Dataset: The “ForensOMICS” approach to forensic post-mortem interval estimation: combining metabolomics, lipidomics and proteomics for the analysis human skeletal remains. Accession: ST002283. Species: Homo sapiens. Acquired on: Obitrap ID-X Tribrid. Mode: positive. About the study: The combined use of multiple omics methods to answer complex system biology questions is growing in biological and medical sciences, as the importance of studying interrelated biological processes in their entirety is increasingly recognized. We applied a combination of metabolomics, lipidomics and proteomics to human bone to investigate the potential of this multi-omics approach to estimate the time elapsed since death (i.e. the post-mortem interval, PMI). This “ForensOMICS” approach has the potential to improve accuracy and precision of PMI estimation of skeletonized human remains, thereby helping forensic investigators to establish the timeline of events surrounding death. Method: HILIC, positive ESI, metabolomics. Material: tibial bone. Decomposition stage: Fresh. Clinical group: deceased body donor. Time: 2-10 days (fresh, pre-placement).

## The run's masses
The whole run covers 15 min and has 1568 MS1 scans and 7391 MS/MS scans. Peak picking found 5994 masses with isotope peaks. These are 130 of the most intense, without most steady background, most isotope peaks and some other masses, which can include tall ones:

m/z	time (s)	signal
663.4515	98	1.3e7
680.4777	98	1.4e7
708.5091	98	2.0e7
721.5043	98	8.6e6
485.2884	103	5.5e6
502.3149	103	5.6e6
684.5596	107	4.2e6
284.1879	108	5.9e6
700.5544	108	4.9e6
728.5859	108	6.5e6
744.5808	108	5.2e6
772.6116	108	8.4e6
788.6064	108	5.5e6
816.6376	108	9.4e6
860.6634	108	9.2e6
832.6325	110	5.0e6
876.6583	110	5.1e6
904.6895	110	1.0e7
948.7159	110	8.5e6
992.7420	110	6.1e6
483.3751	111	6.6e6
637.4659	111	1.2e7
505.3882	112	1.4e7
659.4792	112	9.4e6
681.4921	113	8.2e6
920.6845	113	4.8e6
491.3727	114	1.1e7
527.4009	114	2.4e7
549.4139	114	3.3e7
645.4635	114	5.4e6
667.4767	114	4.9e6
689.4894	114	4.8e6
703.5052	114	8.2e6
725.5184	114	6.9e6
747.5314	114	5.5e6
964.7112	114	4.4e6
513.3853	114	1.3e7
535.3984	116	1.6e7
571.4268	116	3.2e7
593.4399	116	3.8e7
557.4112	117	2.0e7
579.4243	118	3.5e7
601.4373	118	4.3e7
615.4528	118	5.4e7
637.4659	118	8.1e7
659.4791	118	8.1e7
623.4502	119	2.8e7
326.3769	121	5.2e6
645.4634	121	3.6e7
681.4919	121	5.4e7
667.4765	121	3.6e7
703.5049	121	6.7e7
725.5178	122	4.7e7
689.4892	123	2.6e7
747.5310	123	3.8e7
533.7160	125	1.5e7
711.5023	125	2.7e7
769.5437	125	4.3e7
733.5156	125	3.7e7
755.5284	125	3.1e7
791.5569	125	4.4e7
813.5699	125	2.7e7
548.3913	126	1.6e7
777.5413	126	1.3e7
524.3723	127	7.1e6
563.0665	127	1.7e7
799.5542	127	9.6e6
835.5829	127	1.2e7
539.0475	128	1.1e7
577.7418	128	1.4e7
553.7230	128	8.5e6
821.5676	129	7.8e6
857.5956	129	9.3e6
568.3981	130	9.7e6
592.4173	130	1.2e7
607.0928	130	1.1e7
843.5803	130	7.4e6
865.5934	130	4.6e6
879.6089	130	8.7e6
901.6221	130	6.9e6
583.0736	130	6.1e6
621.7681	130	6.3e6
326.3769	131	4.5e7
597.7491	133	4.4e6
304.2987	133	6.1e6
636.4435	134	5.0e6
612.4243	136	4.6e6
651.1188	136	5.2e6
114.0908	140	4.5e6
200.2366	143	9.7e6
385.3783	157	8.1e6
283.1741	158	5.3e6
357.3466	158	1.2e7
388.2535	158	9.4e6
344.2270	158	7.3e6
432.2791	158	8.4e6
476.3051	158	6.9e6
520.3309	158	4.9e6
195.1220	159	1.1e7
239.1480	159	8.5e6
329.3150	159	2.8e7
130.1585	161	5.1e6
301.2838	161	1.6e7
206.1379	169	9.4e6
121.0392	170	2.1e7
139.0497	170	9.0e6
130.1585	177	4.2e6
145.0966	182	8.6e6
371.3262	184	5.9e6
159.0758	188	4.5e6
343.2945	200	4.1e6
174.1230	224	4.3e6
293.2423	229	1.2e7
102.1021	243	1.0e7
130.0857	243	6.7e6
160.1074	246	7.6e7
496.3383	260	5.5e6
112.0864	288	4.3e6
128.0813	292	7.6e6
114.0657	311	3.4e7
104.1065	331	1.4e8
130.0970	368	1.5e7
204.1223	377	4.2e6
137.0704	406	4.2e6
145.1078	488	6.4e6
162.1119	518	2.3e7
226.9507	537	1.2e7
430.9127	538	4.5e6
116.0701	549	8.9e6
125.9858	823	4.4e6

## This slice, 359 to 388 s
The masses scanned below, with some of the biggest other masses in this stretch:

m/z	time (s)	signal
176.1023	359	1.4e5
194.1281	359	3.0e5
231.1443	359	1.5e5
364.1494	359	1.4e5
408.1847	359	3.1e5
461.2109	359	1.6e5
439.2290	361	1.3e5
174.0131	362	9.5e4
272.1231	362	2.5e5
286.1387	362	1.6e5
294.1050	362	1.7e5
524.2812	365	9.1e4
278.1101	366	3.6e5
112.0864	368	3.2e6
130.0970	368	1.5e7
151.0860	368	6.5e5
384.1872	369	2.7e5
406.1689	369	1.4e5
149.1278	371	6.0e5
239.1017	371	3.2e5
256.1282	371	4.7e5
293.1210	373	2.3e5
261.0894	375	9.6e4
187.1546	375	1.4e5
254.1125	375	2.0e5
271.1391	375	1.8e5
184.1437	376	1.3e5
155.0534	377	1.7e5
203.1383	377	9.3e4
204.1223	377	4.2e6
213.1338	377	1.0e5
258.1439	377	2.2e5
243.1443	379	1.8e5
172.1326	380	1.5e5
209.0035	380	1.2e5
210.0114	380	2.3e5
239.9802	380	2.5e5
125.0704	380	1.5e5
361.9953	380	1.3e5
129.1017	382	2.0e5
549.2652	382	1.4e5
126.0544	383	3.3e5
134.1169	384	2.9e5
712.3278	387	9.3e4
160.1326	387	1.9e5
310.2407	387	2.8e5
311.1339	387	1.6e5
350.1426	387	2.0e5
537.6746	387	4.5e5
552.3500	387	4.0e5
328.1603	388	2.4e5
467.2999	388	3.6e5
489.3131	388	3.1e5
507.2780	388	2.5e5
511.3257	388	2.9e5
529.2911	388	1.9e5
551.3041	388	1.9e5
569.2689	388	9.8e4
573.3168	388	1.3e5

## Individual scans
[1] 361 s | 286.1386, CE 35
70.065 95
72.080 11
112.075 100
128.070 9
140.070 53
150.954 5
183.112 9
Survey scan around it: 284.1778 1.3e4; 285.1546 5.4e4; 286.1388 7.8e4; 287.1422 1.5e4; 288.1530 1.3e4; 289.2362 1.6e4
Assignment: Ion C12H20N3O5+, likely [M+H]+ of C12H19N3O5; structure open. Estimated probability 0.98.
Ranked candidates for C12H19N3O5 [M+H]+:
CC(=O)N1CCCC1C(=O)NC(CCC(N)=O)C(=O)O (in silico) 0.15
none of these 0.85
Fragment ions:
70.065 C4H8N+
72.080 C4H10N+
112.075 C6H10NO+
128.070 C6H10NO2+
140.070 C7H10NO2+
183.112 C9H15N2O2+

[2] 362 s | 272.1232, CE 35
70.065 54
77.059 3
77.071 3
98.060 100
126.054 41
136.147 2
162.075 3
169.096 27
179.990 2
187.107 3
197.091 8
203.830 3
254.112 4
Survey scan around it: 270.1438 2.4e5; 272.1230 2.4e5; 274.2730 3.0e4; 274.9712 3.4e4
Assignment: Ion C11H18N3O5+, likely [M+H]+ of C11H17N3O5; structure open. Estimated probability 0.96. Class: Carboxylic acids and derivatives.
Ranked candidates for C11H17N3O5 [M+H]+:
CC(NC(=O)C1CCCN1C=O)C(=O)NCC(=O)O (in silico) 0.21
none of these 0.79
Fragment ions:
70.065 C4H8N+
98.060 C5H8NO+
126.054 C6H8NO2+
169.096 C8H13N2O2+
197.091 C9H13N2O3+

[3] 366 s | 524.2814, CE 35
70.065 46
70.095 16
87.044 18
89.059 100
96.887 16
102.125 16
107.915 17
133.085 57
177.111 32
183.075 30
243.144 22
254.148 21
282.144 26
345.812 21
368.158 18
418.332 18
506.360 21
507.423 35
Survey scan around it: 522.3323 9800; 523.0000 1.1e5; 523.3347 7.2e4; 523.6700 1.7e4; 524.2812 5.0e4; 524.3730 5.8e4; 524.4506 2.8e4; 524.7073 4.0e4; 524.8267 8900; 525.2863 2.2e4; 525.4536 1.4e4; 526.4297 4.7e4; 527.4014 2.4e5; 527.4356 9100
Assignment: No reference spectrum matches. No formula scored well. The spectrum may be mixed.

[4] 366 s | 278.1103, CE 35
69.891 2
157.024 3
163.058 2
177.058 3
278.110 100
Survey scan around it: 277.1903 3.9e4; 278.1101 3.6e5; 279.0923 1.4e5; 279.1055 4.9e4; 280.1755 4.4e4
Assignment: Ion C11H17N3NaO4+, likely [M+Na]+ of C11H17N3O4; structure open. Another ion of the same compound would help confirm this. Estimated probability 0.92.

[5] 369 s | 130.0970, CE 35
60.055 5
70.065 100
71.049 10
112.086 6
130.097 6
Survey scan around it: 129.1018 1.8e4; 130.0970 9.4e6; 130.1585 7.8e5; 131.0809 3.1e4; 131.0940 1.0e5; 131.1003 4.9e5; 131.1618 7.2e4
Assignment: Ion C5H12N3O+, likely [M+H]+ of C5H11N3O; structure open. Estimated probability 0.88.
Ranked candidates for C5H11N3O [M+H]+:
4-guanidinobutanal, N=C(N)NCCCC=O 0.30
2-hydroxypyrrolidine-1-carboximidamide, N=C(N)N1CCCC1O 0.15
none of these 0.55
Fragment ions:
70.065 C4H8N+
71.049 C4H7O+
112.086 C5H10N3+
130.097 C5H12N3O+ precursor

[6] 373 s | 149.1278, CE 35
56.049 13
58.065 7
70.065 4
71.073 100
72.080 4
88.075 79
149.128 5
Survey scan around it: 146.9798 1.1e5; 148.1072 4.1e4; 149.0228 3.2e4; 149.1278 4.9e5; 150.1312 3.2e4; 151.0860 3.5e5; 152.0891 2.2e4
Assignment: Ion formula C6H17N2O2+; adduct and structure open. Estimated probability 0.99.
Fragment ions:
56.049 C3H6N+
58.065 C3H8N+
72.080 C4H10N+
88.075 C4H10NO+
149.128 C6H17N2O2+ precursor

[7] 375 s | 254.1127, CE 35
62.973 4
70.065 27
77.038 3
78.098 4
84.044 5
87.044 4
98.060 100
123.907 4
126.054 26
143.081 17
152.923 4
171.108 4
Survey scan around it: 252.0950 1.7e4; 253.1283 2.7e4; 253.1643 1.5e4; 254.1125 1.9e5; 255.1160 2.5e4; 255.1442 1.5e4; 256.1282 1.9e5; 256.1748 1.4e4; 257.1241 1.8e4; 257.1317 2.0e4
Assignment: Ion formula C11H16N3O4+; adduct and structure open. Estimated probability 1.00.
Fragment ions:
70.065 C4H8N+
84.044 C4H6NO+
87.044 C4H7O2+
98.060 C5H8NO+
126.054 C6H8NO2+
143.081 C6H11N2O2+

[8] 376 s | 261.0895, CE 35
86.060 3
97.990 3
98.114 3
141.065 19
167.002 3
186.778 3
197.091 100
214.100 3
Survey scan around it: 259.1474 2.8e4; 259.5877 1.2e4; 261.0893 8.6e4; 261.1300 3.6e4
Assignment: Tentative composition C10H17N2O4S+. Estimated probability 0.59.
Fragment ions:
141.065 C6H9N2O2+
197.091 C9H13N2O3+

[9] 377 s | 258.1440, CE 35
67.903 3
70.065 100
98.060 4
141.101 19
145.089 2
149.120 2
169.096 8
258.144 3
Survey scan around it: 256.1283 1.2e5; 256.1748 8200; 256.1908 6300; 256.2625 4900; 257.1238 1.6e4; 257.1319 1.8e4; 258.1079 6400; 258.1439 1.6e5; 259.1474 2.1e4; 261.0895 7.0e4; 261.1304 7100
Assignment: Ion C11H20N3O4+, likely [M+H]+ of C11H19N3O4; structure open. Estimated probability 1.00. Class: Carboxylic acids and derivatives.
Ranked candidates for C11H19N3O4 [M+H]+:
Pro-Ala-Ala, CC(NC(=O)C(C)NC(=O)C1CCCN1)C(=O)O 0.46
none of these 0.54
Fragment ions:
70.065 C4H8N+
141.101 C7H13N2O+
169.096 C8H13N2O2+
258.144 C11H20N3O4+ precursor

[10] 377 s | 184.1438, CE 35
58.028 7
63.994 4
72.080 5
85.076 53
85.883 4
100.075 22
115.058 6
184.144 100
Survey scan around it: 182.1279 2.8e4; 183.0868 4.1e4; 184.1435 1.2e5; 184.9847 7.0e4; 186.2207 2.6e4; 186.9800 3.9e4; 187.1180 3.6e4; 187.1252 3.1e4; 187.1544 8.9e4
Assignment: Ion formula C9H18N3O+; adduct and structure open. Estimated probability 0.99.
Fragment ions:
58.028 C2H4NO+
72.080 C4H10N+
85.076 C4H9N2+
100.075 C5H10NO+
184.144 C9H18N3O+ precursor

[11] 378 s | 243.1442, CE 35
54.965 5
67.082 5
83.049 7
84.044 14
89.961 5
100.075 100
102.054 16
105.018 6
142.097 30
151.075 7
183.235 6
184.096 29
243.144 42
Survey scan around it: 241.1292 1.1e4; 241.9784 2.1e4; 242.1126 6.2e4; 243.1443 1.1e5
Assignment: Ion C10H19N4O3+, likely [M+H]+ of C10H18N4O3; structure open. Estimated probability 0.93.
Ranked candidates for C10H18N4O3 [M+H]+:
NC(N)=NCCCCC(=O)NC1CCOC1=O (in silico) 0.13
none of these 0.87
Fragment ions:
83.049 C5H7O+
84.044 C4H6NO+
100.075 C5H10NO+
102.054 C4H8NO2+
142.097 C6H12N3O+
184.096 C9H14NO3+
243.144 C10H19N4O3+ precursor

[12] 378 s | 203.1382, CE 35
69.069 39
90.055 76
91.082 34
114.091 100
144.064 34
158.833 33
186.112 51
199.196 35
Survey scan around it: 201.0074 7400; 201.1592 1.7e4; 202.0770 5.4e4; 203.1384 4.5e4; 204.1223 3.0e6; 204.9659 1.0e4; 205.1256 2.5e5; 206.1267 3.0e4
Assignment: Ion formula C9H19N2O3+; adduct and structure open. Estimated probability 0.98.
Fragment ions:
69.069 C5H9+
90.055 C3H8NO2+
114.091 C6H12NO+
144.064 C6H10NO3+
186.112 C9H16NO3+

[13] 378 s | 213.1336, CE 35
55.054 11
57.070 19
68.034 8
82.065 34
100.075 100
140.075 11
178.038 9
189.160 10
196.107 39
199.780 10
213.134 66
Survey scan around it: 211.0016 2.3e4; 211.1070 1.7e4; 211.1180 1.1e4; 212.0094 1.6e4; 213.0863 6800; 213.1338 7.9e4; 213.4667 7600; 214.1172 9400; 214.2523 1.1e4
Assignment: Ion C9H17N4O2+, likely [M+H]+ of C9H16N4O2; structure open. Estimated probability 0.86.
Fragment ions:
55.054 C4H7+
57.070 C4H9+
82.065 C5H8N+
100.075 C5H10NO+
196.107 C9H14N3O2+
213.134 C9H17N4O2+ precursor

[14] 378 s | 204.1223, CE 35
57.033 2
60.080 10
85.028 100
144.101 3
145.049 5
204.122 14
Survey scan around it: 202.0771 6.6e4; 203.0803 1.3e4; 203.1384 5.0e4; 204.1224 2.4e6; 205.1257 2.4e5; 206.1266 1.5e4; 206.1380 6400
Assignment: [M+H]+ of Acetylcarnitine (C9H17NO4); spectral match. C(CC(=O)[O-])(C[N+](C)(C)C)OC(C)=O In shorthand, CAR 2:0.
Fragment ions:
57.033 C3H5O+
60.080 C3H10N+ protonated trimethylamine
85.028 C4H5O2+ acylcarnitine marker
144.101 C7H14NO2+
145.049 C6H9O4+
204.122 C9H18NO4+ precursor

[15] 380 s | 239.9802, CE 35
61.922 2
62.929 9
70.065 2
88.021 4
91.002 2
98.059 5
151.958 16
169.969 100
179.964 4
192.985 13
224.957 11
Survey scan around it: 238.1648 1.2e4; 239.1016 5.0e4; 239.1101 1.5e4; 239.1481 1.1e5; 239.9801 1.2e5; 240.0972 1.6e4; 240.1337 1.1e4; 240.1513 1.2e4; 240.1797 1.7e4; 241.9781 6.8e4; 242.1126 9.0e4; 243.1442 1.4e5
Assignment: Reads as inorganic or metal-containing ion. Estimated probability 0.65.

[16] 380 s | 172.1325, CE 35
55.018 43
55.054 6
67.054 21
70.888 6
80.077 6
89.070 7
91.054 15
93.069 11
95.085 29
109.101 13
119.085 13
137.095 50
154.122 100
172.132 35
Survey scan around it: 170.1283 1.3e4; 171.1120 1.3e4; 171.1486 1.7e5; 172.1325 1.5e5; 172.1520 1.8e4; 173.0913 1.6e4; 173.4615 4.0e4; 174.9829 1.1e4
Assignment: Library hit: gabapentin; C9H17NO2; [M+H]+; NCC1(CC(=O)O)CCCCC1.
Fragment ions:
55.018 C3H3O+
67.054 C5H7+
91.054 C7H7+
93.069 C7H9+
95.085 C7H11+
109.101 C8H13+
119.085 C9H11+
137.095 C9H13O+
154.122 C9H16NO+
172.132 C9H18NO2+ precursor

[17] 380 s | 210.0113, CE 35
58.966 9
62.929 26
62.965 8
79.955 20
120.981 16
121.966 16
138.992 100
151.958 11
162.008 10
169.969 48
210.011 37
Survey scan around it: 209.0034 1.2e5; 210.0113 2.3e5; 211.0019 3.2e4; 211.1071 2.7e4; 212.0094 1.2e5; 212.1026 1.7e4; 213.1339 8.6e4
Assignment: Reads as inorganic or metal-containing ion. Estimated probability 0.65.

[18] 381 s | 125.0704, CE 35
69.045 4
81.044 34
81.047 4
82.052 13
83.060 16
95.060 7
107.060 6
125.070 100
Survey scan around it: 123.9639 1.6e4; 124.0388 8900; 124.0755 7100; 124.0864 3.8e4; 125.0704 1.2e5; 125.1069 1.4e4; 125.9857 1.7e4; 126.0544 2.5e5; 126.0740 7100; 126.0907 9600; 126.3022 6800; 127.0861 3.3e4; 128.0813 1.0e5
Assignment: Ion C6H9N2O+, likely [M+H]+ of C6H8N2O; structure open. Estimated probability 0.98.
Fragment ions:
69.045 C3H5N2+
81.044 C4H5N2+
83.060 C4H7N2+
95.060 C5H7N2+
107.060 C6H7N2+
125.070 C6H9N2O+ precursor

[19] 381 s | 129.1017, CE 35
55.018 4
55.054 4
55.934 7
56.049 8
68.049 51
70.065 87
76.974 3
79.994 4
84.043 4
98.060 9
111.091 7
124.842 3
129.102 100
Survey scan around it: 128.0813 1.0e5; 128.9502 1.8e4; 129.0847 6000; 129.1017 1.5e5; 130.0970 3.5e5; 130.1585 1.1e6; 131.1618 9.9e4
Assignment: Ion C6H13N2O+, likely [M+H]+ of C6H12N2O; structure open. Estimated probability 0.92.
Fragment ions:
55.018 C3H3O+
55.054 C4H7+
56.049 C3H6N+
68.049 C4H6N+
70.065 C4H8N+
84.043 C4H6NO+
98.060 C5H8NO+
111.091 C6H11N2+
129.102 C6H13N2O+ precursor

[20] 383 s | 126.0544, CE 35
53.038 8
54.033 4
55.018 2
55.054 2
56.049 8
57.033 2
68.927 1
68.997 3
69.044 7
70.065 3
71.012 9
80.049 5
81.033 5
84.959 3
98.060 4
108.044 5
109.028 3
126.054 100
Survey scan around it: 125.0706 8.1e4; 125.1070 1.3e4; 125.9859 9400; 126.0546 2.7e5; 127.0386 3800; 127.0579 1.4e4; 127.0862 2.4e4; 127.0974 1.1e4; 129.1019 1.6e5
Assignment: Ion formula C6H8NO2+; adduct and structure open. May be an in-source fragment. Estimated probability 1.00.
Fragment ions:
53.038 C4H5+
54.033 C3H4N+
55.018 C3H3O+
55.054 C4H7+
56.049 C3H6N+
57.033 C3H5O+
68.997 C3HO2+
70.065 C4H8N+
71.012 C3H3O2+
80.049 C5H6N+
81.033 C5H5O+
98.060 C5H8NO+
108.044 C6H6NO+
109.028 C6H5O2+
126.054 C6H8NO2+ precursor

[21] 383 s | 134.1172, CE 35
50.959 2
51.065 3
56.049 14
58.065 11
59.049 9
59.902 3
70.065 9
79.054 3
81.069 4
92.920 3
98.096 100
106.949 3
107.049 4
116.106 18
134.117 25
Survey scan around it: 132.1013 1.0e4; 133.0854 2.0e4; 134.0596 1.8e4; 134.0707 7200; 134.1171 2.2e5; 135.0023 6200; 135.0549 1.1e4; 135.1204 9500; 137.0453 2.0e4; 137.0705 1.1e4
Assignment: Diisopropanolamine, C6H15NO2, [M+H]+, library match (level 2). SMILES C(C)(O)CNCC(C)O.
Fragment ions:
56.049 C3H6N+
58.065 C3H8N+
59.049 C3H7O+
70.065 C4H8N+
81.069 C6H9+
98.096 C6H12N+
116.106 C6H14NO+
134.117 C6H16NO2+ precursor

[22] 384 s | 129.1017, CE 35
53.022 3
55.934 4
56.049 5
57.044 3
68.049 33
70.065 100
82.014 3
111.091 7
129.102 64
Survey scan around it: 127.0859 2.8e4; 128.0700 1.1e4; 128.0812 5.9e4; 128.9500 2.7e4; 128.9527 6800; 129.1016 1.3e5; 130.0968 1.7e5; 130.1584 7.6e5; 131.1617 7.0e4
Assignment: Ion C6H13N2O+, likely [M+H]+ of C6H12N2O; structure open. Estimated probability 0.83.
Fragment ions:
56.049 C3H6N+
68.049 C4H6N+
70.065 C4H8N+
111.091 C6H11N2+
129.102 C6H13N2O+ precursor

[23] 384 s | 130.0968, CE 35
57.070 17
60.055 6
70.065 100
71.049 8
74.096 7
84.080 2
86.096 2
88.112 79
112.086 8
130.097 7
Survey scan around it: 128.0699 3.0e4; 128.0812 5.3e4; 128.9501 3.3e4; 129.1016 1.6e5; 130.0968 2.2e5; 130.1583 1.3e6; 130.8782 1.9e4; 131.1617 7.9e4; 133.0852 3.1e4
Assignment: Ion C5H12N3O+, likely [M+H]+ of C5H11N3O; structure open. Estimated probability 0.84. The spectrum may be mixed.
Ranked candidates for C5H11N3O [M+H]+:
4-guanidinobutanal, N=C(N)NCCCC=O 0.30
2-hydroxypyrrolidine-1-carboximidamide, N=C(N)N1CCCC1O 0.15
none of these 0.55
Fragment ions:
57.070 C4H9+
70.065 C4H8N+
71.049 C4H7O+
74.096 C4H12N+
112.086 C5H10N3+
130.097 C5H12N3O+ precursor

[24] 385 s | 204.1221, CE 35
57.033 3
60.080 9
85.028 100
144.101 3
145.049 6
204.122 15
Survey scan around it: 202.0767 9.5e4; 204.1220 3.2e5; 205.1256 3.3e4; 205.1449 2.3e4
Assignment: Neutral formula C9H17NO4 ([M+H]+); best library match Acetylcarnitine, SMILES C(C(=O)[O-])C(C[N+](C)(C)C)OC(C)=O.
Fragment ions:
57.033 C3H5O+
60.080 C3H10N+ protonated trimethylamine
85.028 C4H5O2+ acylcarnitine marker
144.101 C7H14NO2+
145.049 C6H9O4+
204.122 C9H18NO4+ precursor

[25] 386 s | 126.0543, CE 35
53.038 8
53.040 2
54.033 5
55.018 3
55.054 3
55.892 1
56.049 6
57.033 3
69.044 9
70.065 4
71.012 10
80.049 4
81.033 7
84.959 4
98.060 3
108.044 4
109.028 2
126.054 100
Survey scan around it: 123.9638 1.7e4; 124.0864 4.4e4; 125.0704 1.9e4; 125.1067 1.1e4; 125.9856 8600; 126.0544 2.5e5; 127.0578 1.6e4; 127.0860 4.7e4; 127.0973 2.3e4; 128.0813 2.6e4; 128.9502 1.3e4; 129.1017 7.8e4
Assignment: Ion C6H8NO2+, likely [M+H]+ of C6H7NO2; structure open. Estimated probability 0.97.
Ranked candidates for C6H7NO2 [M+H]+:
2-methyl-4H-1,4-oxazepin-5-one, CC1=CNC(=O)C=CO1 0.06
Cc1occc(=O)c1N (in silico) 0.04
Cc1c(N)occc1=O (in silico) 0.03
none of these 0.87
Fragment ions:
53.038 C4H5+
54.033 C3H4N+
55.018 C3H3O+
55.054 C4H7+
56.049 C3H6N+
57.033 C3H5O+
70.065 C4H8N+
71.012 C3H3O2+
80.049 C5H6N+
81.033 C5H5O+
98.060 C5H8NO+
108.044 C6H6NO+
109.028 C6H5O2+
126.054 C6H8NO2+ precursor

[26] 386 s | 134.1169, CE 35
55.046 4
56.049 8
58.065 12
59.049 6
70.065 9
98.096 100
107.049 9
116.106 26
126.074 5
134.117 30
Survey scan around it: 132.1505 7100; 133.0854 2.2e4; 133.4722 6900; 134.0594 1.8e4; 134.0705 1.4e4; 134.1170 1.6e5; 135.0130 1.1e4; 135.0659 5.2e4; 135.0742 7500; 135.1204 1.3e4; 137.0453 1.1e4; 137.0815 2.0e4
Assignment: Neutral formula C6H15NO2 ([M+H]+); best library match Diisopropanolamine, SMILES CC(O)CNCC(C)O.
Fragment ions:
56.049 C3H6N+
58.065 C3H8N+
59.049 C3H7O+
70.065 C4H8N+
98.096 C6H12N+
116.106 C6H14NO+
134.117 C6H16NO2+ precursor

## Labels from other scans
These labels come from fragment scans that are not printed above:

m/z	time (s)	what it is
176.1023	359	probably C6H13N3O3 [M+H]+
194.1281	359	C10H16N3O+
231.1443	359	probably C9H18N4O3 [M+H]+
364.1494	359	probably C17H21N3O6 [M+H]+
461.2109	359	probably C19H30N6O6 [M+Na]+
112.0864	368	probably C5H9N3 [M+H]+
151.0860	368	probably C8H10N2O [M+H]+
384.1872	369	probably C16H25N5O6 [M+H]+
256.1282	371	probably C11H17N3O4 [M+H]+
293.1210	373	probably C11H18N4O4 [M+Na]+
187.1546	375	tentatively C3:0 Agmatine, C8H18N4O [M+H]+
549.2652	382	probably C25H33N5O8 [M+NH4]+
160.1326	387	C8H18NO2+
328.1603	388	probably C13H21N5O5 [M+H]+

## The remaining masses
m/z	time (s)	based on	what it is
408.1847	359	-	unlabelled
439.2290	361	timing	probably [M+H]+ of the molecule that gives 461.2109 (C19H30N6O6)
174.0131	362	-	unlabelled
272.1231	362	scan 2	probably C11H17N3O5 [M+H]+
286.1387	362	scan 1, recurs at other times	probably C12H19N3O5 [M+H]+ (perhaps background, or a peak's tail)
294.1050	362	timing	probably [M+Na]+ of the molecule that gives 272.1231 (C11H17N3O5)
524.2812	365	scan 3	unlabelled
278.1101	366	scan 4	probably C11H17N3O4 [M+Na]+
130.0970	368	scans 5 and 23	probably C5H11N3O [M+H]+
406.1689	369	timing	probably [M+Na]+ of the molecule that gives 384.1872 (C16H25N5O6)
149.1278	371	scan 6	C6H17N2O2+
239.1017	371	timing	probably [M+H-NH3]+ of the molecule that gives 256.1282 (C11H17N3O4)
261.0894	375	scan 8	tentatively C10H17N2O4S+
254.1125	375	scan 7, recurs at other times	C11H16N3O4+ (perhaps background, or a peak's tail)
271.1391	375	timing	probably [M+H]+ of the molecule that gives 293.1210 (C11H18N4O4)
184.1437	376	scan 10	C9H18N3O+
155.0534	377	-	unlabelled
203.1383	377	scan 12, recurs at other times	C9H19N2O3+ (perhaps background, or a peak's tail)
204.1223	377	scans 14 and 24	putatively Acetylcarnitine, C9H17NO4 [M+H]+
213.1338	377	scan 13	probably C9H16N4O2 [M+H]+
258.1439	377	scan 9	probably C11H19N3O4 [M+H]+
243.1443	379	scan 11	probably C10H18N4O3 [M+H]+
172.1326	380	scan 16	putatively gabapentin, C9H17NO2 [M+H]+
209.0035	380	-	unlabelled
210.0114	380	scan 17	probably an inorganic or metal-containing ion
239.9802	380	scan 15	probably an inorganic or metal-containing ion
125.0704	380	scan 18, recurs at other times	probably C6H8N2O [M+H]+ (perhaps background, or a peak's tail)
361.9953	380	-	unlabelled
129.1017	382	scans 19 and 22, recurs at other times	probably C6H12N2O [M+H]+ (perhaps background, or a peak's tail)
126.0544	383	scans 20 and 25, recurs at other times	probably C6H7NO2 [M+H]+ (perhaps background, or a peak's tail)
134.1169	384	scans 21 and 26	putatively Diisopropanolamine, C6H15NO2 [M+H]+, usually a lab contaminant
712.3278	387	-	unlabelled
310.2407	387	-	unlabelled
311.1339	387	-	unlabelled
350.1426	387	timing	probably [M+Na]+ of the molecule that gives 328.1603 (C13H21N5O5)
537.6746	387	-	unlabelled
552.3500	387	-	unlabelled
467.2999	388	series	likely an ethoxylated polymer, in a series 44.026 Da apart in neutral mass
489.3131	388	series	likely an ethoxylated polymer, in a series 44.026 Da apart in neutral mass
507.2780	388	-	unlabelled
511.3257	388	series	likely an ethoxylated polymer, in a series 44.026 Da apart in neutral mass
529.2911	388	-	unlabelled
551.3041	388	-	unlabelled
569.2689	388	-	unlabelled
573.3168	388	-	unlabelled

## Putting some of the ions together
- At 359 s, 2 masses probably come from one molecule, C19H30N6O6: 461.2109 [M+Na]+ and 439.2290 [M+H]+.
- At 362 s, 2 masses probably come from one molecule, C11H17N3O5: 272.1231 [M+H]+ and 294.1050 [M+Na]+.
- At 369 s, 2 masses probably come from one molecule, C16H25N5O6: 384.1872 [M+H]+ and 406.1689 [M+Na]+.
- At 371 s, 2 masses probably come from one molecule, C11H17N3O4: 256.1282 [M+H]+ and 239.1017 [M+H-NH3]+.
- At 373 s, 2 masses probably come from one molecule, C11H18N4O4: 293.1210 [M+Na]+ and 271.1391 [M+H]+.
- At 388 s, 2 masses probably come from one molecule, C13H21N5O5: 328.1603 [M+H]+ and 350.1426 [M+Na]+.